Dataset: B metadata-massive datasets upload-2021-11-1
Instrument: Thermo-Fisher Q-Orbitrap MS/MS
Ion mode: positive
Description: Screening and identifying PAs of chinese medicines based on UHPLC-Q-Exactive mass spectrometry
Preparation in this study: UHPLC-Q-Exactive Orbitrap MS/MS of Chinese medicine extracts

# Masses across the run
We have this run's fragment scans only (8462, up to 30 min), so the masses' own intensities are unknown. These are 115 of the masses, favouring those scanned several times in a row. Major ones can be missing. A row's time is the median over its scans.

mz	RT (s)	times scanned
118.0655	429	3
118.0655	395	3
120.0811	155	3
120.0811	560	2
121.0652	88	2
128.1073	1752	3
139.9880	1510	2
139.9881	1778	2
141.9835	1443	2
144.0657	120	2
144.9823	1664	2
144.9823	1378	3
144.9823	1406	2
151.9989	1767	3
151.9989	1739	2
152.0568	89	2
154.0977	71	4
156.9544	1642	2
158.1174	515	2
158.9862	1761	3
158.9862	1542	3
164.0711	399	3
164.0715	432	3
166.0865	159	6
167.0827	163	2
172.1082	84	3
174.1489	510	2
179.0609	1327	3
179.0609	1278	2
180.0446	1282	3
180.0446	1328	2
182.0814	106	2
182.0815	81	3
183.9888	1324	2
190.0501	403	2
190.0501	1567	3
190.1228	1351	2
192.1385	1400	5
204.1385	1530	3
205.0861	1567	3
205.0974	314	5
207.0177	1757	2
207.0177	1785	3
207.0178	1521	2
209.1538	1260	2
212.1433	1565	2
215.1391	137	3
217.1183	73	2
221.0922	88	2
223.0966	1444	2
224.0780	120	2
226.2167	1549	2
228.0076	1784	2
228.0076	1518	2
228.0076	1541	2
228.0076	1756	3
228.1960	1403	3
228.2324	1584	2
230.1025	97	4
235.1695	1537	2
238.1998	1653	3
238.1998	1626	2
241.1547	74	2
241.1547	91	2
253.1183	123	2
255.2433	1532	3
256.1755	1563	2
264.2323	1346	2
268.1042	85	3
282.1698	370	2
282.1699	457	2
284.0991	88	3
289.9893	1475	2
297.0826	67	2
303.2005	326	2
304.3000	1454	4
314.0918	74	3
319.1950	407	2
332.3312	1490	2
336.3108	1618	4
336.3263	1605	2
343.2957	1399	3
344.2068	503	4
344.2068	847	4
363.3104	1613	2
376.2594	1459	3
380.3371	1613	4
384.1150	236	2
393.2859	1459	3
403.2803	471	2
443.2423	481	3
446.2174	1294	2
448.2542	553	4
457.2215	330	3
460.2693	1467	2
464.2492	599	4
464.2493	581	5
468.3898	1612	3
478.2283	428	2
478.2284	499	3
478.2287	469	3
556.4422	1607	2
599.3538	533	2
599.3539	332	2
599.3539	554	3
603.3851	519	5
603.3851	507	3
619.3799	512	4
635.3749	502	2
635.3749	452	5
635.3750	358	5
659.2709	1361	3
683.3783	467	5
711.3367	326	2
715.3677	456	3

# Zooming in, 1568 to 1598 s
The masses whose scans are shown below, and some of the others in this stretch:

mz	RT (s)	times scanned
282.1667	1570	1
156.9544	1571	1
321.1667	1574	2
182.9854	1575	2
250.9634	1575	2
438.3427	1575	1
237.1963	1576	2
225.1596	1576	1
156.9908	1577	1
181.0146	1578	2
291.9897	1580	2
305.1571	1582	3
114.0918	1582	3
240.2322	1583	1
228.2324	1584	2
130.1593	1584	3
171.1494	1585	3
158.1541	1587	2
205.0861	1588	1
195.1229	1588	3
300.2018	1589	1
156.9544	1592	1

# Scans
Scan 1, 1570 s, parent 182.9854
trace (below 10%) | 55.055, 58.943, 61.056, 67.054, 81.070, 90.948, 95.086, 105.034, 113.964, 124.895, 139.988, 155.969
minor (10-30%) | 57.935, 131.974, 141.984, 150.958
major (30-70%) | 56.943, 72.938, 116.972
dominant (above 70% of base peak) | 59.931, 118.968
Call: Reads as inorganic or metal-containing ion. Confidence 0.80.

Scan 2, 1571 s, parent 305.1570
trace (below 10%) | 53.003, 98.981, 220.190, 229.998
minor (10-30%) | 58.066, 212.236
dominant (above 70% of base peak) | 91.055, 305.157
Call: Tentatively Hexaethylene glycol, OCCOCCOCCOCCOCCOCCO or a related isomer (C12H26O7, [M+Na]+). This ion alone may not settle the call. Confidence 0.54.
Annotated peaks:
  m/z 53.003 C3HO+
  m/z 91.055 C7H7+
  m/z 305.157 C12H26NaO7+ (precursor)

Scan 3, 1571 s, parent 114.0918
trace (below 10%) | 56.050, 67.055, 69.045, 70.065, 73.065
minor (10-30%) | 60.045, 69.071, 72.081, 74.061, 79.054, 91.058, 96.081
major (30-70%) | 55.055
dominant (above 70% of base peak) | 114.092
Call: Likely formula C6H11NO ([M+H]+, ion C6H12NO+). Confidence 0.82.
Annotated peaks:
  m/z 55.055 C4H7+ (C2H5NO lost)
  m/z 56.050 C3H6N+ (C3H6O lost)
  m/z 60.045 C2H6NO+ (C4H6 lost)
  m/z 67.055 C5H7+ (CH5NO lost)
  m/z 69.071 C5H9+ (CH3NO lost)
  m/z 70.065 C4H8N+ (C2H4O lost)
  m/z 72.081 C4H10N+ (C2H2O lost)
  m/z 73.065 C4H9O+ (C2H3N lost)
  m/z 74.061 C3H8NO+ (C3H4 lost)
  m/z 79.054 C6H7+ (H2O + NH3 lost)
  m/z 96.081 C6H10N+ (H2O lost)
  m/z 114.092 C6H12NO+ (precursor)
Candidates, with the chance of each:
  Caprolactam, OC1=NCCCCC1 as [M+H]+ (50%)
  beta-Homovaline, CC(C)C(N)CC(=O)O as [M+H-H2O]+ (5%)
  none of these (45%)

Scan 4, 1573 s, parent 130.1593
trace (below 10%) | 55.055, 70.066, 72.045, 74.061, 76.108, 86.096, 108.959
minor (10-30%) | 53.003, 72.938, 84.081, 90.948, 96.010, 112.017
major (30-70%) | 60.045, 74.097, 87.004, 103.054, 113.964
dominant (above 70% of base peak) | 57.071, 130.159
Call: The ion is C8H20N+.

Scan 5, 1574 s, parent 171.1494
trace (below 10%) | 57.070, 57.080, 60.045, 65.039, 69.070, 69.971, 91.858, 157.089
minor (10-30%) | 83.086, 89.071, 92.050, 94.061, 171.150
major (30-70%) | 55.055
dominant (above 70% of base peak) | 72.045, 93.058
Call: Likely formula C9H18N2O ([M+H]+, ion C9H19N2O+). Confidence 0.88.
Annotated peaks:
  m/z 55.055 C4H7+
  m/z 57.070 C4H9+
  m/z 60.045 C2H6NO+
  m/z 65.039 C5H5+
  m/z 69.070 C5H9+
  m/z 72.045 C3H6NO+ (C6H13N lost)
  m/z 83.086 C6H11+ (C3H8N2O lost)
  m/z 89.071 C3H9N2O+ (C6H10 lost)
  m/z 92.050 C6H6N+
  m/z 93.058 C6H7N+•
  m/z 171.150 C9H19N2O+ (precursor)
Candidates for C9H18N2O [M+H]+, with the chance of each:
  3-Cyclohexyl-1,1-dimethylurea, CN(C)C(=O)NC1CCCCC1 (35%)
  none of these (65%)

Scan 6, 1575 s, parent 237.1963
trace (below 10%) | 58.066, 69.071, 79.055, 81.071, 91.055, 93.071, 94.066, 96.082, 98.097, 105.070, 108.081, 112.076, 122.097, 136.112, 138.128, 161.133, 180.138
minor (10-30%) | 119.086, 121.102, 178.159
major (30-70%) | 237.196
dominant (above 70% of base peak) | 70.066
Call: Likely formula C14H24N2O ([M+H]+, ion C14H25N2O+). Confidence 0.76.
Annotated peaks:
  m/z 70.066 C4H8N+
  m/z 79.055 C6H7+
  m/z 91.055 C7H7+
  m/z 93.071 C7H9+
  m/z 105.070 C8H9+
  m/z 119.086 C9H11+
  m/z 121.102 C9H13+
  m/z 136.112 C9H14N+
  m/z 138.128 C9H16N+ (C5H9NO lost)
  m/z 161.133 C12H17+ (C2H8N2O lost)
  m/z 178.159 C12H20N+ (C2H5NO lost)
  m/z 237.196 C14H25N2O+ (precursor)

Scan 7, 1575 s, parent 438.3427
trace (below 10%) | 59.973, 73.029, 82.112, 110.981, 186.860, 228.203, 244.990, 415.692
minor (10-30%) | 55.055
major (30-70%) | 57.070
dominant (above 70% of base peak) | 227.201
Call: Formula candidates: C22H48NO7+, score 0.69. If right, neutral C22H44O7, [M+NH4]+. Assuming C22H48NO7+: fragment formulas: 227.201 C14H27O2+, 73.029 C3H5O2+, 57.070 C4H9+, 55.055 C4H7+. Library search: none.

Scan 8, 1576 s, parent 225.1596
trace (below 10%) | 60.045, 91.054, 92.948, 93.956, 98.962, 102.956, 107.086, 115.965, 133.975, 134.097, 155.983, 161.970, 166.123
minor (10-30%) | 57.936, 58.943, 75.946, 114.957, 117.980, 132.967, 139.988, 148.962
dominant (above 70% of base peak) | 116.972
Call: Small ions: 166.123 C10H16NO+, 134.097 C9H12N+, 107.086 C8H11+, 91.054 C7H7+. No confident formula. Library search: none.

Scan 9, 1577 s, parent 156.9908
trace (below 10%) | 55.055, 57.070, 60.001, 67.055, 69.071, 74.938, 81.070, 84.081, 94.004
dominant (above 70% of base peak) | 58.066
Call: No confident formula. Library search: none.

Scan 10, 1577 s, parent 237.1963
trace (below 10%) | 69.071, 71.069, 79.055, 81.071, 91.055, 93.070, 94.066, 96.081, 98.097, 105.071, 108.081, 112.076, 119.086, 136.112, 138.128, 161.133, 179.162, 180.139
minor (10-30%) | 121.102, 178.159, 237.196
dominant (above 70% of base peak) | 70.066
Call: Likely formula C14H24N2O ([M+H]+, ion C14H25N2O+). Confidence 0.76.
Annotated peaks:
  m/z 70.066 C4H8N+
  m/z 79.055 C6H7+
  m/z 91.055 C7H7+
  m/z 93.070 C7H9+
  m/z 98.097 C6H12N+
  m/z 105.071 C8H9+
  m/z 112.076 C6H10NO+
  m/z 119.086 C9H11+
  m/z 121.102 C9H13+
  m/z 136.112 C9H14N+
  m/z 138.128 C9H16N+ (C5H9NO lost)
  m/z 161.133 C12H17+ (C2H8N2O lost)
  m/z 178.159 C12H20N+ (C2H5NO lost)
  m/z 237.196 C14H25N2O+ (precursor)

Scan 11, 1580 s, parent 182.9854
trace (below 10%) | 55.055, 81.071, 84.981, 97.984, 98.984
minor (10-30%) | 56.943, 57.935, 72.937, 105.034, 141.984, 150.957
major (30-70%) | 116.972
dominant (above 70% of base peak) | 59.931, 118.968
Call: Reads as inorganic or metal-containing ion. Confidence 0.80.

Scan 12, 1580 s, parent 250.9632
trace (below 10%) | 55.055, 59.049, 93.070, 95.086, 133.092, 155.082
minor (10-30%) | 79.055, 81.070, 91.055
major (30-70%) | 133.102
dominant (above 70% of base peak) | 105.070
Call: No confident formula. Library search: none.

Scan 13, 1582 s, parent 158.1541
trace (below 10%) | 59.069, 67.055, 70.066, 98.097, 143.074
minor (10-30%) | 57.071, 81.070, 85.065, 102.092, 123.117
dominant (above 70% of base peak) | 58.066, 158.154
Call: Likely 2,2,6,6-Tetramethyl-4-piperidinol, CC1(C)CC(O)CC(C)(C)N1 (C9H19NO, [M+H]+). Confidence 0.76.
Annotated peaks:
  m/z 57.071 C4H9+
  m/z 58.066 C3H8N+
  m/z 67.055 C5H7+
  m/z 81.070 C6H9+
  m/z 85.065 C5H9O+ (C4H11N lost)
  m/z 102.092 C5H12NO+ (C4H8 lost)
  m/z 123.117 C9H15+ (H2O + NH3 lost)
  m/z 158.154 C9H20NO+ (precursor)
Candidates for C9H19NO [M+H]+, with the chance of each:
  2,2,6,6-Tetramethyl-4-piperidinol, CC1(C)CC(O)CC(C)(C)N1 (76%)
  none of these (24%)

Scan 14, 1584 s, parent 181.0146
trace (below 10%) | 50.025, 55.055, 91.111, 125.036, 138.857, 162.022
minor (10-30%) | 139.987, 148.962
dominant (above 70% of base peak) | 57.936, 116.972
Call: Reads as inorganic or metal-containing ion. Confidence 0.80.

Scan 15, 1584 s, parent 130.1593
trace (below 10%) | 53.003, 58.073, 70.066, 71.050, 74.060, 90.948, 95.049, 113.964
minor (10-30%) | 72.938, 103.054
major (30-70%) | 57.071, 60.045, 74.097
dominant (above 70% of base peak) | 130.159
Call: The ion is C8H20N+.

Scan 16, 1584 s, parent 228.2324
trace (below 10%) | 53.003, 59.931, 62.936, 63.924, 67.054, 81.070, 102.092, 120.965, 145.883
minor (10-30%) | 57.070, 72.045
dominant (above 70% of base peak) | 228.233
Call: Ion formula probably C14H30NO+. Confidence 0.74.
Annotated peaks:
  m/z 57.070 C4H9+
  m/z 67.054 C5H7+
  m/z 72.045 C3H6NO+
  m/z 81.070 C6H9+
  m/z 102.092 C5H12NO+
  m/z 228.233 C14H30NO+ (precursor)
Candidates for C14H29NO [M+H]+, with the chance of each:
  CC(=O)NCCCCCCCCCC(C)C (in silico) (10%)
  NN-Dimethyllauramide, CCCCCCCCCCCC(=O)N(C)C (6%)
  Tetradecanamide, CCCCCCCCCCCCCC(N)=O (5%)
  none of these (79%)

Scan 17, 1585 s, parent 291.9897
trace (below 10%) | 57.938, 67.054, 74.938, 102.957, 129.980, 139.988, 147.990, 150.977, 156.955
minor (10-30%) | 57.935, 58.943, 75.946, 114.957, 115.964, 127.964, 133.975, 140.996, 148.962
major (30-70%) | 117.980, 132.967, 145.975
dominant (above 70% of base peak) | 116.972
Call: Reads as inorganic or metal-containing ion. Confidence 0.80.

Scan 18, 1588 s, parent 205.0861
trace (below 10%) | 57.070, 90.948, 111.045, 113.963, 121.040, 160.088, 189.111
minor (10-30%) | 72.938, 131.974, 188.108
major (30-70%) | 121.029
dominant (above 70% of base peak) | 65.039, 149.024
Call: Tentatively Monobutyl phthalate, CCCCOC(=O)c1ccccc1C(=O)O (C12H14O4, [M+H-H2O]+). Confidence 0.69.
Annotated peaks:
  m/z 57.070 C4H9+
  m/z 65.039 C5H5+
  m/z 111.045 C6H7O2+ (C6H6O lost)
  m/z 121.029 C7H5O2+ (C5H8O lost)
  m/z 149.024 C8H5O3+ (C4H8 lost)
Candidates for C12H14O4 [M+H-H2O]+, with the chance of each:
  Monobutyl phthalate, CCCCOC(=O)c1ccccc1C(=O)O (69%)
  none of these (31%)

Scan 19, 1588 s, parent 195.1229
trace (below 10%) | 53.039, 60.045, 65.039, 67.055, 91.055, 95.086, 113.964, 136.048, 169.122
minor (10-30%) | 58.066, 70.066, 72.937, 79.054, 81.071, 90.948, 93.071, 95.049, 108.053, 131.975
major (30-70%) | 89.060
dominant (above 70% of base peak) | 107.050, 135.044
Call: Small ions: 89.060 C4H9O2+, 70.066 C4H8N+, 60.045 C2H6NO+, 58.066 C3H8N+. No confident formula. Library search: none.

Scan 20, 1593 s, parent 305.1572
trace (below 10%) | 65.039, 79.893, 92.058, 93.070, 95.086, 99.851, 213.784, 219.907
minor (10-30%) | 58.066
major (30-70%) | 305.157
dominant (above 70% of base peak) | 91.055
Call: Likely Hexaethylene glycol, OCCOCCOCCOCCOCCOCCO (C12H26O7, [M+Na]+). This ion alone may not settle the call. Confidence 0.80.
Annotated peaks:
  m/z 65.039 C5H5+
  m/z 91.055 C7H7+
  m/z 93.070 C7H9+
  m/z 95.086 C7H11+
  m/z 305.157 C12H26NaO7+ (precursor)

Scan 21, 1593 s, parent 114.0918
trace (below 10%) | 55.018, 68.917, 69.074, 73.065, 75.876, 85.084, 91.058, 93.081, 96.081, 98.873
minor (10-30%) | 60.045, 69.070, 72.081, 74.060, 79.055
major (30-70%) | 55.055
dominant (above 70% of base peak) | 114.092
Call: Likely formula C6H11NO ([M+H]+, ion C6H12NO+). Confidence 0.81.
Annotated peaks:
  m/z 55.018 C3H3O+ (C3H9N lost)
  m/z 55.055 C4H7+ (C2H5NO lost)
  m/z 60.045 C2H6NO+ (C4H6 lost)
  m/z 69.070 C5H9+ (CH3NO lost)
  m/z 72.081 C4H10N+ (C2H2O lost)
  m/z 73.065 C4H9O+ (C2H3N lost)
  m/z 74.060 C3H8NO+ (C3H4 lost)
  m/z 79.055 C6H7+ (H2O + NH3 lost)
  m/z 96.081 C6H10N+ (H2O lost)
  m/z 114.092 C6H12NO+ (precursor)
Candidates, with the chance of each:
  Caprolactam, OC1=NCCCCC1 as [M+H]+ (49%)
  beta-Homovaline, CC(C)C(N)CC(=O)O as [M+H-H2O]+ (5%)
  none of these (46%)

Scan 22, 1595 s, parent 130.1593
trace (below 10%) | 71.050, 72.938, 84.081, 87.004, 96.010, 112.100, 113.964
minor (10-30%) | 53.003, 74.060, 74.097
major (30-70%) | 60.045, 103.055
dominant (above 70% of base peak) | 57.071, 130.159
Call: The ion is C8H20N+.

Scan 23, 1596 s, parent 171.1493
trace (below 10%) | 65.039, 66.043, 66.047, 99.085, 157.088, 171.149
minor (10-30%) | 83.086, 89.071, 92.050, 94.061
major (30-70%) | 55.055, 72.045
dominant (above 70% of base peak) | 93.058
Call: Likely formula C9H18N2O ([M+H]+, ion C9H19N2O+). Confidence 0.88.
Annotated peaks:
  m/z 55.055 C4H7+
  m/z 65.039 C5H5+
  m/z 72.045 C3H6NO+ (C6H13N lost)
  m/z 83.086 C6H11+ (C3H8N2O lost)
  m/z 89.071 C3H9N2O+ (C6H10 lost)
  m/z 92.050 C6H6N+
  m/z 93.058 C6H7N+•
  m/z 171.149 C9H19N2O+ (precursor)
Candidates for C9H18N2O [M+H]+, with the chance of each:
  3-Cyclohexyl-1,1-dimethylurea, CN(C)C(=O)NC1CCCCC1 (35%)
  none of these (65%)

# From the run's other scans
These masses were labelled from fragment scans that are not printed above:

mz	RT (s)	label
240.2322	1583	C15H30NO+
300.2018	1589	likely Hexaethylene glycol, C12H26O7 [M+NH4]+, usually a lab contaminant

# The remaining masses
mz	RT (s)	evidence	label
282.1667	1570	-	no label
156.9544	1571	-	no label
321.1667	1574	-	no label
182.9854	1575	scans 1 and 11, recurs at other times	probably an inorganic or metal-containing ion (perhaps background, or a peak's tail)
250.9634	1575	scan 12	no label
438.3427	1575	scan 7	no label
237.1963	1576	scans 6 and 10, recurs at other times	probably C14H24N2O [M+H]+ (perhaps background, or a peak's tail)
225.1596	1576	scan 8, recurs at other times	no label (perhaps background, or a peak's tail)
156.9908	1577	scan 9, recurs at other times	no label (perhaps background, or a peak's tail)
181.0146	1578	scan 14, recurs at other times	probably an inorganic or metal-containing ion (perhaps background, or a peak's tail)
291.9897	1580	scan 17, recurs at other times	probably an inorganic or metal-containing ion (perhaps background, or a peak's tail)
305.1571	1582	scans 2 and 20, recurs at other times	likely Hexaethylene glycol, C12H26O7 [M+Na]+, usually a lab contaminant (perhaps background, or a peak's tail)
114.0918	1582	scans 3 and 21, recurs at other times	probably C6H11NO [M+H]+ (perhaps background, or a peak's tail)
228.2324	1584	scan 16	tentatively C14H30NO+
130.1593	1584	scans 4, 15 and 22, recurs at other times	probably C8H20N+ (perhaps background, or a peak's tail)
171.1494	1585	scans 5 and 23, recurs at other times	probably C9H18N2O [M+H]+ (perhaps background, or a peak's tail)
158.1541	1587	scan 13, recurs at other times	likely 2,2,6,6-Tetramethyl-4-piperidinol, C9H19NO [M+H]+, usually a lab contaminant (perhaps background, or a peak's tail)
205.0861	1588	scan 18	tentatively Monobutyl phthalate, C12H14O4 [M+H-H2O]+, usually a lab contaminant
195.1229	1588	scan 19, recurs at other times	no label (perhaps background, or a peak's tail)
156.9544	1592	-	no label